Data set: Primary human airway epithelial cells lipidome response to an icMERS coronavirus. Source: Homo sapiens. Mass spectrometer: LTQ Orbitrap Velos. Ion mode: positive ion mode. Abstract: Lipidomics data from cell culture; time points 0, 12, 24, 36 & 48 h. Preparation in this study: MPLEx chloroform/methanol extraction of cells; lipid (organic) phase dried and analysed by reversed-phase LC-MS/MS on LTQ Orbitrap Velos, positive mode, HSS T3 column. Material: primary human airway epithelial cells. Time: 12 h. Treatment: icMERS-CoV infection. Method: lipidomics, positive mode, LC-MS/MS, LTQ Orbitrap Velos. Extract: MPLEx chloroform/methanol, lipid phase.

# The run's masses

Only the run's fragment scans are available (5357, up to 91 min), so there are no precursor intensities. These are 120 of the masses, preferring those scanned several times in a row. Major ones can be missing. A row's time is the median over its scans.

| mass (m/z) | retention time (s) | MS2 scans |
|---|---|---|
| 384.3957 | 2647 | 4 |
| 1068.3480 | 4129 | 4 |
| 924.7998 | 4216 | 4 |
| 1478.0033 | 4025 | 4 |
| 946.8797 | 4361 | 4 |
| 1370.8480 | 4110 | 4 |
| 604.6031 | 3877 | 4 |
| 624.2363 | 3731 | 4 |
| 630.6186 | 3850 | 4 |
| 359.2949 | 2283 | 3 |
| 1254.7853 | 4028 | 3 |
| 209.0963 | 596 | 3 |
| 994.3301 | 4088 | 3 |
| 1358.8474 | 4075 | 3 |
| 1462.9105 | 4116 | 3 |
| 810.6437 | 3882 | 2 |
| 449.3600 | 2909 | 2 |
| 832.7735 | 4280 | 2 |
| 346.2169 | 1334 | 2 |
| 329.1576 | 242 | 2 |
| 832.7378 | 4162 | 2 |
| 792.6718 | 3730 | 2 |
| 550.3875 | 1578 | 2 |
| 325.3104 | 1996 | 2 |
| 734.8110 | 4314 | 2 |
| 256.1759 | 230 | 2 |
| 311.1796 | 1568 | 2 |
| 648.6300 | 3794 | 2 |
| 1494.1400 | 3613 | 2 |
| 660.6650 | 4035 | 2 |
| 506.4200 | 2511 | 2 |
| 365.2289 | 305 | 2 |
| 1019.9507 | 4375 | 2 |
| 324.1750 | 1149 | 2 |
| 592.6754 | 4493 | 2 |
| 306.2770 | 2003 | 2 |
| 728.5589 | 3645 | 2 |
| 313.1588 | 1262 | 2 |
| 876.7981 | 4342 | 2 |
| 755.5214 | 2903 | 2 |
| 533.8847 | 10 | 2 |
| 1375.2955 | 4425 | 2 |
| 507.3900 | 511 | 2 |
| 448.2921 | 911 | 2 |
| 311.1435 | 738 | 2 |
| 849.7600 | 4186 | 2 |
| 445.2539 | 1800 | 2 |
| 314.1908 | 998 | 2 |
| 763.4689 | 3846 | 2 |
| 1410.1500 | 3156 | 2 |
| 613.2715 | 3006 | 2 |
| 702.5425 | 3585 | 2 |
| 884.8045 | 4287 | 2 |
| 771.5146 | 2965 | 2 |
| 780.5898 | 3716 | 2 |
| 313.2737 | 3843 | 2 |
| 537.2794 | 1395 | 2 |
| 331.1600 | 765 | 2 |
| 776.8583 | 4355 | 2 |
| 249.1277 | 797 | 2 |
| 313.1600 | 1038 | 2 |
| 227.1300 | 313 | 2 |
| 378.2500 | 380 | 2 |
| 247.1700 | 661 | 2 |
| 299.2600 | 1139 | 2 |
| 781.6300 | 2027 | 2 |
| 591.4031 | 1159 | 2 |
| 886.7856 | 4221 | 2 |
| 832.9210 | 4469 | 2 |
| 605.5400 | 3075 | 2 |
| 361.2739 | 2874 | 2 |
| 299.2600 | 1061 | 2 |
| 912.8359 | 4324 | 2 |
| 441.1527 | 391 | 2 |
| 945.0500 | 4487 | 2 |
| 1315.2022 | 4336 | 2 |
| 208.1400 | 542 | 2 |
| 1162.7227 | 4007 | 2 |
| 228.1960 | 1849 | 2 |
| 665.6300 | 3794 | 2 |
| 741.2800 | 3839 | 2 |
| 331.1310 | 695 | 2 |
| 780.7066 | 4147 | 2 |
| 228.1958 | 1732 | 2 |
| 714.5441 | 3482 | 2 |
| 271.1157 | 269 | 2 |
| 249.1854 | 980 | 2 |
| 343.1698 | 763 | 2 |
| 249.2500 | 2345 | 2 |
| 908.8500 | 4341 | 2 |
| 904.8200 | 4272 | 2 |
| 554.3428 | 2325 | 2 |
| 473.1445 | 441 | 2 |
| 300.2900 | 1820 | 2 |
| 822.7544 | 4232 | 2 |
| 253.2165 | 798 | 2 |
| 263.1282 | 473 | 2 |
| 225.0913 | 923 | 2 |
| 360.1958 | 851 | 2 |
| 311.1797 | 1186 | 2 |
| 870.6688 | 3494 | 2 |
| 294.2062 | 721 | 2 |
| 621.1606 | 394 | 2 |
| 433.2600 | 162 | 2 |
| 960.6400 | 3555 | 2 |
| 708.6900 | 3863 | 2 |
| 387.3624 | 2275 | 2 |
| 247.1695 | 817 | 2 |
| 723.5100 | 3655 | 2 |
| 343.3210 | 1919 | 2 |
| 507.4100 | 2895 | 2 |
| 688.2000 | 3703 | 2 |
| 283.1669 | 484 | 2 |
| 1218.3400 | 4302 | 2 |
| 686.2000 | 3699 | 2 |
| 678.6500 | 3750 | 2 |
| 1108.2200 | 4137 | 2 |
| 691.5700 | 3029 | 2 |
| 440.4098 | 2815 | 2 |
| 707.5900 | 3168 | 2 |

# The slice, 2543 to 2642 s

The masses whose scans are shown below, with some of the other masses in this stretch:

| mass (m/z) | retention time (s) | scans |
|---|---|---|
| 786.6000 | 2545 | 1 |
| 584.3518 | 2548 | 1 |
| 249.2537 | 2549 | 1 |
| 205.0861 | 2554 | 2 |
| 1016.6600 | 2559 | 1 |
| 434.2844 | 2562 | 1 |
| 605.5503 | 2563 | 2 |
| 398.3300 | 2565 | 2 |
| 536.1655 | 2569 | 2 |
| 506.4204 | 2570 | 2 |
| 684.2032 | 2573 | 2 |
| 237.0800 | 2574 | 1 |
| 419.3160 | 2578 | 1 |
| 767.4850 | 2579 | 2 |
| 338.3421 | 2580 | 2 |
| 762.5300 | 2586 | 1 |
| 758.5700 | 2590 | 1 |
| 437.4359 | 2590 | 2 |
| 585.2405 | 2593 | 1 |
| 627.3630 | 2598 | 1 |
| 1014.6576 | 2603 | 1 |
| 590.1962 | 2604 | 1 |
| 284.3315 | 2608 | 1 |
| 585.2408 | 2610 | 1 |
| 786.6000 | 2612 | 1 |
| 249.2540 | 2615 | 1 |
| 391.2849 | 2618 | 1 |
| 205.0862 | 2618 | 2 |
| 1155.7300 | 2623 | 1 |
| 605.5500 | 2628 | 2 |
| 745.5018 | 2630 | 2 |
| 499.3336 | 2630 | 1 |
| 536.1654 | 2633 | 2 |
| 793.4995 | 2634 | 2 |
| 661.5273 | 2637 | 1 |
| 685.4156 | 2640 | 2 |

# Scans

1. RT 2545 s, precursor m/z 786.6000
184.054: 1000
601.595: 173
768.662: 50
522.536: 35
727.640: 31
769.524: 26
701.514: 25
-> Best ion formula, uncertain: C44H85NO8P+.

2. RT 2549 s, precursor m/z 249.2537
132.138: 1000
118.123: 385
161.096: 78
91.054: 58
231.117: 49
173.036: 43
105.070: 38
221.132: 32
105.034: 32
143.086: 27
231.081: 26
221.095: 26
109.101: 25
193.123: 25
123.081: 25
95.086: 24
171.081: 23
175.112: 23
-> Low-mass fragments fit 132.138 C7H18NO+, 118.123 C6H16NO+. No confident formula. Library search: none.

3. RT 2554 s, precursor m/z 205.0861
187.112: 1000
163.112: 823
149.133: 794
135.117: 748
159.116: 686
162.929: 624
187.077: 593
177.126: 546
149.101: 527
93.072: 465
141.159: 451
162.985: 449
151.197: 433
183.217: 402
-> Best ion formula, uncertain: C12H13O3+. This scan alone may not settle the call.

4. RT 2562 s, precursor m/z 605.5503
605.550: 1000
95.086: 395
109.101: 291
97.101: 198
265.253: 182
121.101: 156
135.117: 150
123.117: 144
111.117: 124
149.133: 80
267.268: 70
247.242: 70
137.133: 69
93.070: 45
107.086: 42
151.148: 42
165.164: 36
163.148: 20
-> Ion formula C39H73O4+; adduct and structure open. Likely class: Glycerolipids.
Peak assignments: 605.550 C39H73O4+ (precursor) | 267.268 C18H35O+ | 265.253 C18H33O+ | 247.242 C18H31+ | 165.164 C12H21+ | 163.148 C12H19+ | 151.148 C11H19+ | 149.133 C11H17+ | 137.133 C10H17+ | 135.117 C10H15+ | 123.117 C9H15+ | 121.101 C9H13+ | 111.117 C8H15+ | 109.101 C8H13+ | 107.086 C8H11+ | 97.101 C7H13+ | 95.086 C7H11+ | 93.070 C7H9+

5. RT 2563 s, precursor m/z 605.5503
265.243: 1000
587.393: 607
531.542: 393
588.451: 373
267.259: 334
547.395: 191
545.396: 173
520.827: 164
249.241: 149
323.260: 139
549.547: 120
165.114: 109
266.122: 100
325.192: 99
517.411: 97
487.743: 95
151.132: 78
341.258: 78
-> Ion formula C39H73O4+; adduct and structure open. This scan alone may not settle the call.

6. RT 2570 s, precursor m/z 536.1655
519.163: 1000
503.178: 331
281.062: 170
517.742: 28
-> Reads as siloxane background ion. This scan alone may not settle the call.

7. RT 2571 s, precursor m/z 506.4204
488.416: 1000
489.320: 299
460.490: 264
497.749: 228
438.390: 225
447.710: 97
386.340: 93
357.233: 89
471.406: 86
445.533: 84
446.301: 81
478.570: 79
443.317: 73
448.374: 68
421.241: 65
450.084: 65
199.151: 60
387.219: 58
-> Best ion formula, uncertain: C31H56NO4+.

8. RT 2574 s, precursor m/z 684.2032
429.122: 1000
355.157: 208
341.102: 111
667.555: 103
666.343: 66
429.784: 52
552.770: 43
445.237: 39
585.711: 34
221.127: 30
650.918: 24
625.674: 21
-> Reads as siloxane background ion. This scan alone may not settle the call.

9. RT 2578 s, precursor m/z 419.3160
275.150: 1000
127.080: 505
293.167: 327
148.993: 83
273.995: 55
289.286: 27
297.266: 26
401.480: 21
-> Best ion formula, uncertain: C26H43O4+. This scan alone may not settle the call. Much of the strong signal is not assigned to this ion.

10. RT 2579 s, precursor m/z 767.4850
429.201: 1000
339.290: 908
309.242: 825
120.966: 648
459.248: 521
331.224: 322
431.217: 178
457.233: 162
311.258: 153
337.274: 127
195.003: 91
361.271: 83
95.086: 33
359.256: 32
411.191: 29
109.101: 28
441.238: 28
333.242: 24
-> Likely formula C40H73O10P ([M+Na]+, ion C40H73NaO10P+). Likely class: Glycerophospholipids.
Peak assignments: 459.248 C21H41NaO7P+ | 457.233 C21H39NaO7P+ | 431.217 C19H37NaO7P+ | 429.201 C19H35NaO7P+ | 361.271 C21H38NaO3+ | 339.290 C21H39O3+ | 337.274 C21H37O3+ | 331.224 C19H32NaO3+ | 311.258 C19H35O3+ | 309.242 C19H33O3+ | 195.003 C3H9NaO6P+

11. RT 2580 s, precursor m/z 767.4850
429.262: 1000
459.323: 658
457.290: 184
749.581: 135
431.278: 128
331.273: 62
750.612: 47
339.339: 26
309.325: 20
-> Likely formula C40H73O10P ([M+Na]+, ion C40H73NaO10P+). Likely class: Glycerophospholipids. This scan alone may not settle the call.

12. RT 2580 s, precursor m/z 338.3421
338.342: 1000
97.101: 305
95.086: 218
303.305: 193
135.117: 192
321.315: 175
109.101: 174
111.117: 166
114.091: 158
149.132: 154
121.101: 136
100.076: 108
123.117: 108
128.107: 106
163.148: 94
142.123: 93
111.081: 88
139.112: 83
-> Likely formula C22H43NO ([M+H]+, ion C22H44NO+). Likely class: Fatty Acyls.
Peak assignments: 338.342 C22H44NO+ (precursor) | 321.315 C22H41O+ | 303.305 C22H39+ | 163.148 C12H19+ | 149.132 C11H17+ | 142.123 C8H16NO+ | 139.112 C9H15O+ | 135.117 C10H15+ | 128.107 C7H14NO+ | 123.117 C9H15+ | 121.101 C9H13+ | 114.091 C6H12NO+ | 111.117 C8H15+ | 111.081 C7H11O+ | 109.101 C8H13+ | 100.076 C5H10NO+ | 97.101 C7H13+ | 95.086 C7H11+

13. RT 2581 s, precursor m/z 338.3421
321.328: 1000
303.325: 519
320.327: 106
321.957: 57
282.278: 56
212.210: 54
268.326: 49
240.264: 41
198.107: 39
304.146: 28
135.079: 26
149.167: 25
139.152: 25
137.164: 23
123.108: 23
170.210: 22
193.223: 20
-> Ion formula C22H44NO+; adduct and structure open. This scan alone may not settle the call. Much of the strong signal is not assigned to this ion.

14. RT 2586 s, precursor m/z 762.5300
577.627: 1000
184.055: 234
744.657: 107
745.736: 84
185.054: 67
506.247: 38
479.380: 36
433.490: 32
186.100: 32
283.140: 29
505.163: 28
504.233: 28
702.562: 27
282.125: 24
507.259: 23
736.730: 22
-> Best ion formula, uncertain: C40H77NO10P+. This ion alone may not settle the call. Much of the strong signal is not assigned to this ion.

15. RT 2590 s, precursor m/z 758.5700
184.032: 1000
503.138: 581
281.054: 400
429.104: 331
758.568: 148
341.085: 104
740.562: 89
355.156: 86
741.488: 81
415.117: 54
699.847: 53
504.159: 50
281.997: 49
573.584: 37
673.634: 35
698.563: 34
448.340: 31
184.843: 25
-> Best ion formula, uncertain: C42H81NO8P+.

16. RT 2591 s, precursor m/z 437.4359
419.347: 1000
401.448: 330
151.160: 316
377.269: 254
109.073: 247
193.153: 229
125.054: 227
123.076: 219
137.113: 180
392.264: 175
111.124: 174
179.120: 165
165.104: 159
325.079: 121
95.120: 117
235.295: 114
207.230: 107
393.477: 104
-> Ion formula C29H57O2+; adduct and structure open. This scan alone may not settle the call. Much of the strong signal is not assigned to this ion.

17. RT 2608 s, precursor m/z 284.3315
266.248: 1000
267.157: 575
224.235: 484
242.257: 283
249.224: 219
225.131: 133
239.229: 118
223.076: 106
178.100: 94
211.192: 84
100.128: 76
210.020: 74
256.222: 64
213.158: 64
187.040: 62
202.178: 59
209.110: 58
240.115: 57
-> Best ion formula, uncertain: C19H42N+.

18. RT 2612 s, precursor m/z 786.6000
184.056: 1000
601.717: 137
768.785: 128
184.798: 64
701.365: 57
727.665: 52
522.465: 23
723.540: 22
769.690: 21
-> Best ion formula, uncertain: C44H85NO8P+.

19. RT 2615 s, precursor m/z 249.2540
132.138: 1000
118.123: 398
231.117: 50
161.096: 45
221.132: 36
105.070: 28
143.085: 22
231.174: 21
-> Low-mass fragments fit 132.138 C7H18NO+, 118.123 C6H16NO+. No confident formula. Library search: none.

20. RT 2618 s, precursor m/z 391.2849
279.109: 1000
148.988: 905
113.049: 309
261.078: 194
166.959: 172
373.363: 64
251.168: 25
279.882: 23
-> Best ion formula, uncertain: C24H39O4+. This scan alone may not settle the call. Much of the strong signal is not assigned to this ion.

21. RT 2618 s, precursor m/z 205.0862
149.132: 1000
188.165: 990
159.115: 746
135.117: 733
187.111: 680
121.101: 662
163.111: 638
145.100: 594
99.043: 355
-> Best ion formula, uncertain: C12H13O3+. This spectrum alone may not be enough to confirm it.

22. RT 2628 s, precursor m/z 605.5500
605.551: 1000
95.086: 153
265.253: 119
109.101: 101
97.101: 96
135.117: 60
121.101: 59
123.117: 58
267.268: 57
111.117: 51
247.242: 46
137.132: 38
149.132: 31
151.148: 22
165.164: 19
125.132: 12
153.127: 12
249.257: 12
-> Ion formula C39H73O4+; adduct and structure open. Likely class: Glycerolipids.
Peak assignments: 605.551 C39H73O4+ (precursor) | 267.268 C18H35O+ | 265.253 C18H33O+ | 249.257 C18H33+ | 247.242 C18H31+ | 165.164 C12H21+ | 153.127 C10H17O+ | 151.148 C11H19+ | 149.132 C11H17+ | 137.132 C10H17+ | 135.117 C10H15+ | 125.132 C9H17+ | 123.117 C9H15+ | 121.101 C9H13+ | 111.117 C8H15+ | 109.101 C8H13+ | 97.101 C7H13+ | 95.086 C7H11+

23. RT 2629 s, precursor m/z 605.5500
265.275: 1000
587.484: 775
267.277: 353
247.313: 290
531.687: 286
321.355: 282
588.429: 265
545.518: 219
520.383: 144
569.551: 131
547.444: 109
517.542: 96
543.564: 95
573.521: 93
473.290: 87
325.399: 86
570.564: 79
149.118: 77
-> Ion formula C39H73O4+; adduct and structure open. This scan alone may not settle the call.

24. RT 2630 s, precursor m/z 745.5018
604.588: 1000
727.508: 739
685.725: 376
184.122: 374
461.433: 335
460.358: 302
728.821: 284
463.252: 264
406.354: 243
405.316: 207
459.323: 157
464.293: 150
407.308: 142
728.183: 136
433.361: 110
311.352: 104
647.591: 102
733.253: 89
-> Best ion formula, uncertain: C40H74O10P+. This ion alone may not settle the call.

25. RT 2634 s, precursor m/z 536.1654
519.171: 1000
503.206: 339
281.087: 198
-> Reads as siloxane background ion. This scan alone may not settle the call.

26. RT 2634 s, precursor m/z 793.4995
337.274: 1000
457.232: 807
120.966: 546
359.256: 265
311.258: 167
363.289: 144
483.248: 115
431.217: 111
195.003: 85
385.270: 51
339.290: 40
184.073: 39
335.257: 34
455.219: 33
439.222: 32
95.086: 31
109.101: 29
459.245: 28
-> Best ion formula, uncertain: C42H75NaO10P+.
Peak assignments: 483.248 C23H41NaO7P+ | 457.232 C21H39NaO7P+ | 431.217 C19H37NaO7P+ | 363.289 C23H39O3+ | 359.256 C21H36NaO3+ | 337.274 C21H37O3+ | 311.258 C19H35O3+ | 195.003 C3H9NaO6P+

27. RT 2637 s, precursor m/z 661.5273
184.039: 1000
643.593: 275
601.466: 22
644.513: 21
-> Formula candidates: C36H74N2O6P+, score 0.21. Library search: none.

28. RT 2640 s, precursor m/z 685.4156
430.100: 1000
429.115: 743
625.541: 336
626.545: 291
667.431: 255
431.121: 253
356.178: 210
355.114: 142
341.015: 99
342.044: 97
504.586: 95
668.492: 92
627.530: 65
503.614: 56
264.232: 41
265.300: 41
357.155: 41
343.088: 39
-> Reads as siloxane background ion. This scan alone may not settle the call.

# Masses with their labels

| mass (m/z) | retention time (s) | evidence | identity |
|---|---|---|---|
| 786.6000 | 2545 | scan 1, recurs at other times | tentatively C44H85NO8P+ (perhaps background, or a peak's tail) |
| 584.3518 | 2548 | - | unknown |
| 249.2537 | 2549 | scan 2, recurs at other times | unknown (perhaps background, or a peak's tail) |
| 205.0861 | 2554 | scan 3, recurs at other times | tentatively C12H13O3+ (perhaps background, or a peak's tail) |
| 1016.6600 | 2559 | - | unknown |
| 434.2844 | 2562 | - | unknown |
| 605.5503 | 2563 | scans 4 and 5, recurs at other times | C39H73O4+ (perhaps background, or a peak's tail) |
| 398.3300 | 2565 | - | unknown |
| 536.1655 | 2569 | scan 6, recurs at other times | probably a siloxane background ion (perhaps background, or a peak's tail) |
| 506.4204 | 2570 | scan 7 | tentatively C31H56NO4+ |
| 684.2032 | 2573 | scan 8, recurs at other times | probably a siloxane background ion (perhaps background, or a peak's tail) |
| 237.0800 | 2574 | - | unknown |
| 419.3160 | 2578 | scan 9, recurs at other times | tentatively C26H43O4+ (the spectrum may be mixed) (perhaps background, or a peak's tail) |
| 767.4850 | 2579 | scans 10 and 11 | probably C40H73O10P [M+Na]+ |
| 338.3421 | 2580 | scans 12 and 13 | probably C22H43NO [M+H]+ |
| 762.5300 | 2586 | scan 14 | tentatively C40H77NO10P+ (the spectrum may be mixed) |
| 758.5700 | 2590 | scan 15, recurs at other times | tentatively C42H81NO8P+ (perhaps background, or a peak's tail) |
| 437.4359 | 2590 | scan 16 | probably C29H57O2+ (the spectrum may be mixed) |
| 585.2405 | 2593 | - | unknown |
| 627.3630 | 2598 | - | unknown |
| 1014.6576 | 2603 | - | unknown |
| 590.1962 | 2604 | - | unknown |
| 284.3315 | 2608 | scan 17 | tentatively C19H42N+ |
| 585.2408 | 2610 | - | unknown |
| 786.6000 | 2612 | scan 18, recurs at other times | tentatively C44H85NO8P+ (perhaps background, or a peak's tail) |
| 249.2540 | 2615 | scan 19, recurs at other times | unknown (perhaps background, or a peak's tail) |
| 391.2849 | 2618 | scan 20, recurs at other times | tentatively C24H39O4+ (the spectrum may be mixed) (perhaps background, or a peak's tail) |
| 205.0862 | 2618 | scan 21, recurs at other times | tentatively C12H13O3+ (perhaps background, or a peak's tail) |
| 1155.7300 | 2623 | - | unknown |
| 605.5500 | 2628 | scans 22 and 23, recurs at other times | C39H73O4+ (perhaps background, or a peak's tail) |
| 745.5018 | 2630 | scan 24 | tentatively C40H74O10P+ |
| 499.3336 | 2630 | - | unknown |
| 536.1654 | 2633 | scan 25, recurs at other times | probably a siloxane background ion (perhaps background, or a peak's tail) |
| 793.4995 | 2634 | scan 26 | tentatively C42H75NaO10P+ |
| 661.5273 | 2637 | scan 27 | unknown |
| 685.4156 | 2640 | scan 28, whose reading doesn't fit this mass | unknown |